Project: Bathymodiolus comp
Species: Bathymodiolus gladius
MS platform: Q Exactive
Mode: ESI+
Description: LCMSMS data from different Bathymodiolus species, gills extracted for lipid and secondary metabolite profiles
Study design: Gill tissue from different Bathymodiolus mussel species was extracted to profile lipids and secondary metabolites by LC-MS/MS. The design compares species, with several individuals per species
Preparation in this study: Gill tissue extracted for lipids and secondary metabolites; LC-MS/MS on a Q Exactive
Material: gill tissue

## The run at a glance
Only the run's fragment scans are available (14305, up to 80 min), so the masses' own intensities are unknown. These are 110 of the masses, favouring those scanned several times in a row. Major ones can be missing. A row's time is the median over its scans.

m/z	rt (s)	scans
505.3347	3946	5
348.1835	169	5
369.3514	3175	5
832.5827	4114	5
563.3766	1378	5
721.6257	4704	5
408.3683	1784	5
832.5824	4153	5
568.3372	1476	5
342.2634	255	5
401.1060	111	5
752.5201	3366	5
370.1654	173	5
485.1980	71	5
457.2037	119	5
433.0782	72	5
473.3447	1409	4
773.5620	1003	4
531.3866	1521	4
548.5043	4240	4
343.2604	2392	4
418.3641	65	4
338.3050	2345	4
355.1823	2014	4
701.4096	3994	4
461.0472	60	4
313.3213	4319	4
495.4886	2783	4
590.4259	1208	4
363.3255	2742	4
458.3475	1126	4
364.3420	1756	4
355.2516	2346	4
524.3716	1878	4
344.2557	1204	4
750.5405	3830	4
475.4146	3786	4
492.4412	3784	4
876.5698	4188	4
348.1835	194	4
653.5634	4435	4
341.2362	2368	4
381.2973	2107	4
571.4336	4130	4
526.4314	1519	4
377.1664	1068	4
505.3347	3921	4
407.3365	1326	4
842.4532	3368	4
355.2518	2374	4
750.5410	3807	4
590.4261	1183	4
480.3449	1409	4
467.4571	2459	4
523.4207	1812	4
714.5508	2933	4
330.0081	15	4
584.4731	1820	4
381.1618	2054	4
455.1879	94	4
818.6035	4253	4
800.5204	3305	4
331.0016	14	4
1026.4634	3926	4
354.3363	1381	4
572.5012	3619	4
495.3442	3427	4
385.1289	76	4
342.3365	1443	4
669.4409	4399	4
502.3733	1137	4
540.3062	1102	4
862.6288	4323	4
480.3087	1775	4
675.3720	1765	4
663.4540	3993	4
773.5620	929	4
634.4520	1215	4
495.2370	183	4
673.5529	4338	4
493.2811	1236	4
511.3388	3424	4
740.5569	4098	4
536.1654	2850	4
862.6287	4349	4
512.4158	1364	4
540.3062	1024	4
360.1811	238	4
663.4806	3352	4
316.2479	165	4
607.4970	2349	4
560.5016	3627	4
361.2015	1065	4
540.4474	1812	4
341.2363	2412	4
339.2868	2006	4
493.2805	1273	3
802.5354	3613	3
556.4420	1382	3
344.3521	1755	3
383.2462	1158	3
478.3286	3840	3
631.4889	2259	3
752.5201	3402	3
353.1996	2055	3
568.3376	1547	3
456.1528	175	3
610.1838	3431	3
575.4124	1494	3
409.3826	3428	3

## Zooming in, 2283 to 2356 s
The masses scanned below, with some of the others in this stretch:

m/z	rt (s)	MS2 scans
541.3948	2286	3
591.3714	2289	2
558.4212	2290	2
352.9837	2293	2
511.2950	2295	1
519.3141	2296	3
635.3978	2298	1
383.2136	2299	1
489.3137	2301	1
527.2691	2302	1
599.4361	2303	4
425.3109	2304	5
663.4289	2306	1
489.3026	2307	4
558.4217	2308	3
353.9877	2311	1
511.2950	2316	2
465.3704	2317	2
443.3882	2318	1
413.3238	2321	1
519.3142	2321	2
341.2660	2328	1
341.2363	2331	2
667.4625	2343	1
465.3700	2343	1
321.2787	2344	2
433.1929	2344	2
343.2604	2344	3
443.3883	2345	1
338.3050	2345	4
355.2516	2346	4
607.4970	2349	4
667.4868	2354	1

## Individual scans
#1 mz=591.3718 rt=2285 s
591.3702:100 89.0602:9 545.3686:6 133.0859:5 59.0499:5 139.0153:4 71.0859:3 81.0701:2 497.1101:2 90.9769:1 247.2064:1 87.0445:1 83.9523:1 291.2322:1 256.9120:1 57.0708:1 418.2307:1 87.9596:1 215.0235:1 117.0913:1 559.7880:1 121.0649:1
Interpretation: Mass differences fit CH2O2 to 545.3686. Low-mass fragments fit 133.0859 C6H13O3+, 121.0649 C8H9O+, 117.0913 C6H13O2+, 89.0602 C4H9O2+, 87.0445 C4H7O2+, 81.0701 C6H9+, 71.0859 C5H11+. Often a marker: 133.0859 (polyethylene glycol unit), 89.0602 (polyethylene glycol unit); isomers are possible.

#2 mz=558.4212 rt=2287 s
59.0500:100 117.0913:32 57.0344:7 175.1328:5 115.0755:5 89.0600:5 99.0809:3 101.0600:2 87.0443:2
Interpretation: Tentatively PPG (9), CC(O)COC(C)COC(C)COC(C)COC(C)COC(C)COC(C)COC(C)COC(C)CO (C27H56O10, [M+NH4]+).
Fragment ions: 175.1328 C9H19O3+ | 117.0913 C6H13O2+ | 115.0755 C6H11O2+ | 89.0600 C4H9O2+ | 59.0500 C3H7O+ | 57.0344 C3H5O+
Ranked candidates for C27H56O10 [M+NH4]+: 0.58 PPG (9), CC(O)COC(C)COC(C)COC(C)COC(C)COC(C)COC(C)COC(C)COC(C)CO | 0.42 not listed

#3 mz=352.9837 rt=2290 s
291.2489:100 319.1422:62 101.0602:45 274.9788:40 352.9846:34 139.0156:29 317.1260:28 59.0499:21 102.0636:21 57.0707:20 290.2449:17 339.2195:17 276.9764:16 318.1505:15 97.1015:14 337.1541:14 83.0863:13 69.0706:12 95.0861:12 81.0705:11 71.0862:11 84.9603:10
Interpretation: Low-mass fragments fit 101.0602 C5H9O2+, 97.1015 C7H13+, 95.0861 C7H11+, 81.0705 C6H9+, 71.0862 C5H11+.

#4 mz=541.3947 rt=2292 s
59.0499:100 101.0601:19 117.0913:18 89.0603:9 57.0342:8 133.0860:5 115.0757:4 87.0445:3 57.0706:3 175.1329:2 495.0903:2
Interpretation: [M+H]+ of C27H56O10; probably PPG (9), CC(O)COC(C)COC(C)COC(C)COC(C)COC(C)COC(C)COC(C)COC(C)CO or a near isomer. Class: Organooxygen compounds.
Fragment ions: 133.0860 C6H13O3+ | 117.0913 C6H13O2+ | 115.0757 C6H11O2+ | 101.0601 C5H9O2+ | 89.0603 C4H9O2+ | 59.0499 C3H7O+ | 57.0342 C3H5O+
Ranked candidates for C27H56O10 [M+H]+: 0.37 PPG (9), CC(O)COC(C)COC(C)COC(C)COC(C)COC(C)COC(C)COC(C)COC(C)CO | 0.63 not listed

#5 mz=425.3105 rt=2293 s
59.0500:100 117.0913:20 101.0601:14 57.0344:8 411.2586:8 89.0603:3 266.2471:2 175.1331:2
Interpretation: [M+H]+ of C21H44O8, probably PPG (7), CC(O)COC(C)COC(C)COC(C)COC(C)COC(C)COC(C)CO.
Fragment ions: 117.0913 C6H13O2+ | 101.0601 C5H9O2+ | 59.0500 C3H7O+ | 57.0344 C3H5O+
Ranked candidates for C21H44O8 [M+H]+: 0.72 PPG (7), CC(O)COC(C)COC(C)COC(C)COC(C)COC(C)COC(C)CO | 0.28 not listed

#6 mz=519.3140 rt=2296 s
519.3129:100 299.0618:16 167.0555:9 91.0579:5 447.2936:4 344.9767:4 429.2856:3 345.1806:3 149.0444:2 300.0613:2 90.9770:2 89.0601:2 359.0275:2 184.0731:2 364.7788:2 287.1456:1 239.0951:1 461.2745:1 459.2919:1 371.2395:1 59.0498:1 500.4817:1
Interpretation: Reads as siloxane background ion.

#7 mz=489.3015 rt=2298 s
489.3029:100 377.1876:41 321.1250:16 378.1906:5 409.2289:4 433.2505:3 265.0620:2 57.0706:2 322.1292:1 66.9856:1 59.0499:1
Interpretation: Tentative composition C23H46NaO9+. Another ion of the same compound would help confirm this.

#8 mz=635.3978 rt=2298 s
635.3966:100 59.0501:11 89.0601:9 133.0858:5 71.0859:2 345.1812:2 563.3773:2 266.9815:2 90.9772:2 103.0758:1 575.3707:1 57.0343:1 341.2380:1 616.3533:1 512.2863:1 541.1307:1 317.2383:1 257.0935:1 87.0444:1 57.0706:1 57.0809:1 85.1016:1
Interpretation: Low-mass fragments fit 103.0758 C5H11O2+, 89.0601 C4H9O2+, 87.0444 C4H7O2+, 85.1016 C6H13+, 71.0859 C5H11+, 57.0706 C4H9+. Often a marker: 89.0601 (polyethylene glycol unit); isomers are possible.

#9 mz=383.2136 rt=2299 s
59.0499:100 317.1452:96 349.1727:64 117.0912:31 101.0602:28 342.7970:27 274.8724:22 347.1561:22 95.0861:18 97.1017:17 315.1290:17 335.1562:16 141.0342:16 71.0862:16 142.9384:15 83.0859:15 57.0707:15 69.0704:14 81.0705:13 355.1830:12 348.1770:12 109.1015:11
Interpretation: Mass differences fit C2H4 to 355.1830, H2O + NH3 to 348.1770. Low-mass fragments fit 117.0912 C6H13O2+, 109.1015 C8H13+, 101.0602 C5H9O2+, 97.1017 C7H13+, 95.0861 C7H11+, 83.0859 C6H11+, 81.0705 C6H9+, 71.0862 C5H11+, 69.0704 C5H9+.

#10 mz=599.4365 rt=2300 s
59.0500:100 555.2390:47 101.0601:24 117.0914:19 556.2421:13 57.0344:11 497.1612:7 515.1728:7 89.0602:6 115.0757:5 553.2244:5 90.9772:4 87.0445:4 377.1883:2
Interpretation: [M+H]+ of C30H62O11; probably PPG (10), CC(O)COC(C)COC(C)COC(C)COC(C)COC(C)COC(C)COC(C)COC(C)COC(C)CO or a near isomer. Class: Organooxygen compounds.
Fragment ions: 117.0914 C6H13O2+ | 115.0757 C6H11O2+ | 101.0601 C5H9O2+ | 89.0602 C4H9O2+ | 59.0500 C3H7O+ | 57.0344 C3H5O+
Ranked candidates for C30H62O11 [M+H]+: 0.43 PPG (10), CC(O)COC(C)COC(C)COC(C)COC(C)COC(C)COC(C)COC(C)COC(C)COC(C)CO | 0.05 CC(O)COC(C)COC(C)COC(C)COC(C)COCC(C)OCC(C)OCC(C)OCC(C)OCC(C)O | 0.52 not listed

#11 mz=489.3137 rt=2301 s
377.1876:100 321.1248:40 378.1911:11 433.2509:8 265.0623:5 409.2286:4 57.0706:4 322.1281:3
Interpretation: Likely formula C29H45O4P ([M+H]+, ion C29H46O4P+).

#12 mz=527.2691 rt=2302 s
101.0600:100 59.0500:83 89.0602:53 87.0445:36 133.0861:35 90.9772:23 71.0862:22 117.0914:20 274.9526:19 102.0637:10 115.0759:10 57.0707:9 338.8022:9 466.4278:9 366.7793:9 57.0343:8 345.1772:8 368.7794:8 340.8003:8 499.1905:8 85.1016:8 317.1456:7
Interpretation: Elutes with scan 11, and together they fit one molecule, C29H45O4P, as [M+H]+ there and [M+K]+ here. The ion is then C29H45KO4P+.

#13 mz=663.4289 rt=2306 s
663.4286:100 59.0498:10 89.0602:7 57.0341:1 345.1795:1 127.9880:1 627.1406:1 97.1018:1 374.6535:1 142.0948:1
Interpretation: Low-mass fragments fit 97.1018 C7H13+, 89.0602 C4H9O2+, 59.0498 C3H7O+, 57.0341 C3H5O+. Often a marker: 89.0602 (polyethylene glycol unit); isomers are possible.

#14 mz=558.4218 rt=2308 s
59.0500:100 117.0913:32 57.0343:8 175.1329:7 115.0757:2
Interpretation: Tentatively PPG (9), CC(O)COC(C)COC(C)COC(C)COC(C)COC(C)COC(C)COC(C)COC(C)CO (C27H56O10, [M+NH4]+). Class: Organooxygen compounds.
Fragment ions: 175.1329 C9H19O3+ | 117.0913 C6H13O2+ | 59.0500 C3H7O+ | 57.0343 C3H5O+
Ranked candidates for C27H56O10 [M+NH4]+: 0.58 PPG (9), CC(O)COC(C)COC(C)COC(C)COC(C)COC(C)COC(C)COC(C)COC(C)CO | 0.42 not listed

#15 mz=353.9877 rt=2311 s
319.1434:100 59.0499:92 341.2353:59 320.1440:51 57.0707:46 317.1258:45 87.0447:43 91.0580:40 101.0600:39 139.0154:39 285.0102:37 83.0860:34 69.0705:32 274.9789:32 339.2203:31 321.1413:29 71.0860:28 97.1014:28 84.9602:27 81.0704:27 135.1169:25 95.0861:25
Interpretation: Low-mass fragments fit 135.1169 C10H15+, 101.0600 C5H9O2+, 97.1014 C7H13+, 95.0861 C7H11+, 87.0447 C4H7O2+, 83.0860 C6H11+, 81.0704 C6H9+, 71.0860 C5H11+, 69.0705 C5H9+.

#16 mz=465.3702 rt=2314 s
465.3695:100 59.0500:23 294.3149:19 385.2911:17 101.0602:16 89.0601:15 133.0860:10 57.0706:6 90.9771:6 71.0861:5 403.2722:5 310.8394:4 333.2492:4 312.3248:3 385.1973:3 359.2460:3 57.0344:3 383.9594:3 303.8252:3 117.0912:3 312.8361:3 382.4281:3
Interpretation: Low-mass fragments fit 133.0860 C6H13O3+, 117.0912 C6H13O2+, 101.0602 C5H9O2+, 89.0601 C4H9O2+, 71.0861 C5H11+. Often a marker: 133.0860 (polyethylene glycol unit), 89.0601 (polyethylene glycol unit); isomers are possible.

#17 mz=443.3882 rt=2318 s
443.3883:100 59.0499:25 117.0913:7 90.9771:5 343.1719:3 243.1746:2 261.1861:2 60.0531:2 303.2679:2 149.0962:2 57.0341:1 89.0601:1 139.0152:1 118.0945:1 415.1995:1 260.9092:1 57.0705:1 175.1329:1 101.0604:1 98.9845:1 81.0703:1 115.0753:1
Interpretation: Tentative composition C30H51O2+.
Fragment ions: 443.3883 C30H51O2+ precursor | 261.1861 C17H25O2+ | 243.1746 C17H23O+ | 149.0962 C10H13O+ | 117.0913 C6H13O2+ | 59.0499 C3H7O+ | 57.0705 C4H9+ | 57.0341 C3H5O+

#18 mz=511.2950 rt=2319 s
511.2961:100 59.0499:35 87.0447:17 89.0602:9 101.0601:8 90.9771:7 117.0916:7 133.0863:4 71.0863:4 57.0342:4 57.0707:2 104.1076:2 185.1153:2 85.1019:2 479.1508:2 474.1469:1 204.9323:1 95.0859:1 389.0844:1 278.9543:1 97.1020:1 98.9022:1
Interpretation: Low-mass fragments fit 133.0863 C6H13O3+, 117.0916 C6H13O2+, 104.1076 C5H14NO+, 101.0601 C5H9O2+, 89.0602 C4H9O2+, 87.0447 C4H7O2+, 71.0863 C5H11+. Often a marker: 89.0602 (polyethylene glycol unit); isomers are possible.

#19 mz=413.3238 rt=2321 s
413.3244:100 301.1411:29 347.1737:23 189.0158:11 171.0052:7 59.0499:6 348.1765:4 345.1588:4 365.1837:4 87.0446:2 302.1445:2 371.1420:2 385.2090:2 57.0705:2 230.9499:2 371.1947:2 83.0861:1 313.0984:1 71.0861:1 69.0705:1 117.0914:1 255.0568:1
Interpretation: Low-mass fragments fit 87.0446 C4H7O2+, 83.0861 C6H11+, 57.0705 C4H9+.

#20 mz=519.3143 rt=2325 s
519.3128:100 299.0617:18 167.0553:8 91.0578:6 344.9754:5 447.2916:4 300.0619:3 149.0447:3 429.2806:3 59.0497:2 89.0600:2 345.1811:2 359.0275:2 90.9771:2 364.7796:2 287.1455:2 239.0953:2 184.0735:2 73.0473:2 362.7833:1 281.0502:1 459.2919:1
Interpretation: Reads as siloxane background ion.

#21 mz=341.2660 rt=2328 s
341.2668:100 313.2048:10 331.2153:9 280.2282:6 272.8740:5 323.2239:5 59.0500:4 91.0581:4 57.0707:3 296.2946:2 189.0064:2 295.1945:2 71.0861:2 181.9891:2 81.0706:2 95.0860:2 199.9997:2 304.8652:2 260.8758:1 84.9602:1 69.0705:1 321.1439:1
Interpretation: Low-mass fragments fit 95.0860 C7H11+, 81.0706 C6H9+, 71.0861 C5H11+, 69.0705 C5H9+.

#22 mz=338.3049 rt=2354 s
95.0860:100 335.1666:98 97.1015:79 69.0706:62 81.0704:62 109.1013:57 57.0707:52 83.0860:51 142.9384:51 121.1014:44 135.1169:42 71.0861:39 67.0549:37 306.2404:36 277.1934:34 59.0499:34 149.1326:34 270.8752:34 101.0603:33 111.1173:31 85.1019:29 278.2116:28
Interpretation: The ion is C21H40NO2+.
Fragment ions: 149.1326 C11H17+ | 135.1169 C10H15+ | 121.1014 C9H13+ | 111.1173 C8H15+ | 109.1013 C8H13+ | 101.0603 C5H9O2+ | 97.1015 C7H13+ | 95.0860 C7H11+ | 85.1019 C6H13+ | 83.0860 C6H11+ | 81.0704 C6H9+ | 71.0861 C5H11+ | 69.0706 C5H9+ | 67.0549 C5H7+ | 59.0499 C3H7O+ | 57.0707 C4H9+

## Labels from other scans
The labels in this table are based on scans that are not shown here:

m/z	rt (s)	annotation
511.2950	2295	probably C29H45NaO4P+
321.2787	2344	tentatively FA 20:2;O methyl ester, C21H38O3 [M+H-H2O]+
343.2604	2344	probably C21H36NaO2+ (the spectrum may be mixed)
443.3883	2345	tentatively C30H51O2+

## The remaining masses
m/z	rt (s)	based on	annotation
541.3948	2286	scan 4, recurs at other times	likely PPG (9) or an isomer, C27H56O10 [M+H]+, usually a lab contaminant (perhaps background, or a peak's tail)
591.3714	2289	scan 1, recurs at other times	unknown (perhaps background, or a peak's tail)
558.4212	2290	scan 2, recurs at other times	tentatively PPG (9), C27H56O10 [M+NH4]+, usually a lab contaminant (perhaps background, or a peak's tail)
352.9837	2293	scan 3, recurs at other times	unknown (perhaps background, or a peak's tail)
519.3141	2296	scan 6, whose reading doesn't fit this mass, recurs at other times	unknown (perhaps background, or a peak's tail)
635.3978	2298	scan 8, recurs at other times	unknown (perhaps background, or a peak's tail)
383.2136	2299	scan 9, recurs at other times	unknown (perhaps background, or a peak's tail)
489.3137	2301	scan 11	probably C29H45O4P [M+H]+
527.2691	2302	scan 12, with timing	probably [M+K]+ of the molecule that gives 489.3137 (C29H45O4P)
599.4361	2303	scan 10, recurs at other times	likely PPG (10) or an isomer, C30H62O11 [M+H]+, usually a lab contaminant (perhaps background, or a peak's tail)
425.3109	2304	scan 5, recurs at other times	likely PPG (7), C21H44O8 [M+H]+, usually a lab contaminant (perhaps background, or a peak's tail)
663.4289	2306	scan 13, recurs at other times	unknown (perhaps background, or a peak's tail)
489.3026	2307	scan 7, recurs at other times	tentatively C23H46NaO9+ (perhaps background, or a peak's tail)
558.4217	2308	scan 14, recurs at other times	tentatively PPG (9), C27H56O10 [M+NH4]+, usually a lab contaminant (perhaps background, or a peak's tail)
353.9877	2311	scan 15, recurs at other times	unknown (perhaps background, or a peak's tail)
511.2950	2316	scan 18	unknown
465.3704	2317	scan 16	unknown
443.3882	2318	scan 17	tentatively C30H51O2+
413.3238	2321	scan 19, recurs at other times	unknown (perhaps background, or a peak's tail)
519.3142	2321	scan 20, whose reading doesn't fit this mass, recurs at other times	unknown (perhaps background, or a peak's tail)
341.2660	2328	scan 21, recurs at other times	unknown (perhaps background, or a peak's tail)
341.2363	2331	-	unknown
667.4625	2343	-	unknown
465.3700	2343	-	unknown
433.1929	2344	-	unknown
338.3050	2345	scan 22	C21H40NO2+
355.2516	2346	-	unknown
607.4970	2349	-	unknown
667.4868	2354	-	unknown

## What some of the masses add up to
- At 2301 s, 2 masses probably come from one molecule, C29H45O4P: 489.3137 [M+H]+ and 527.2691 [M+K]+.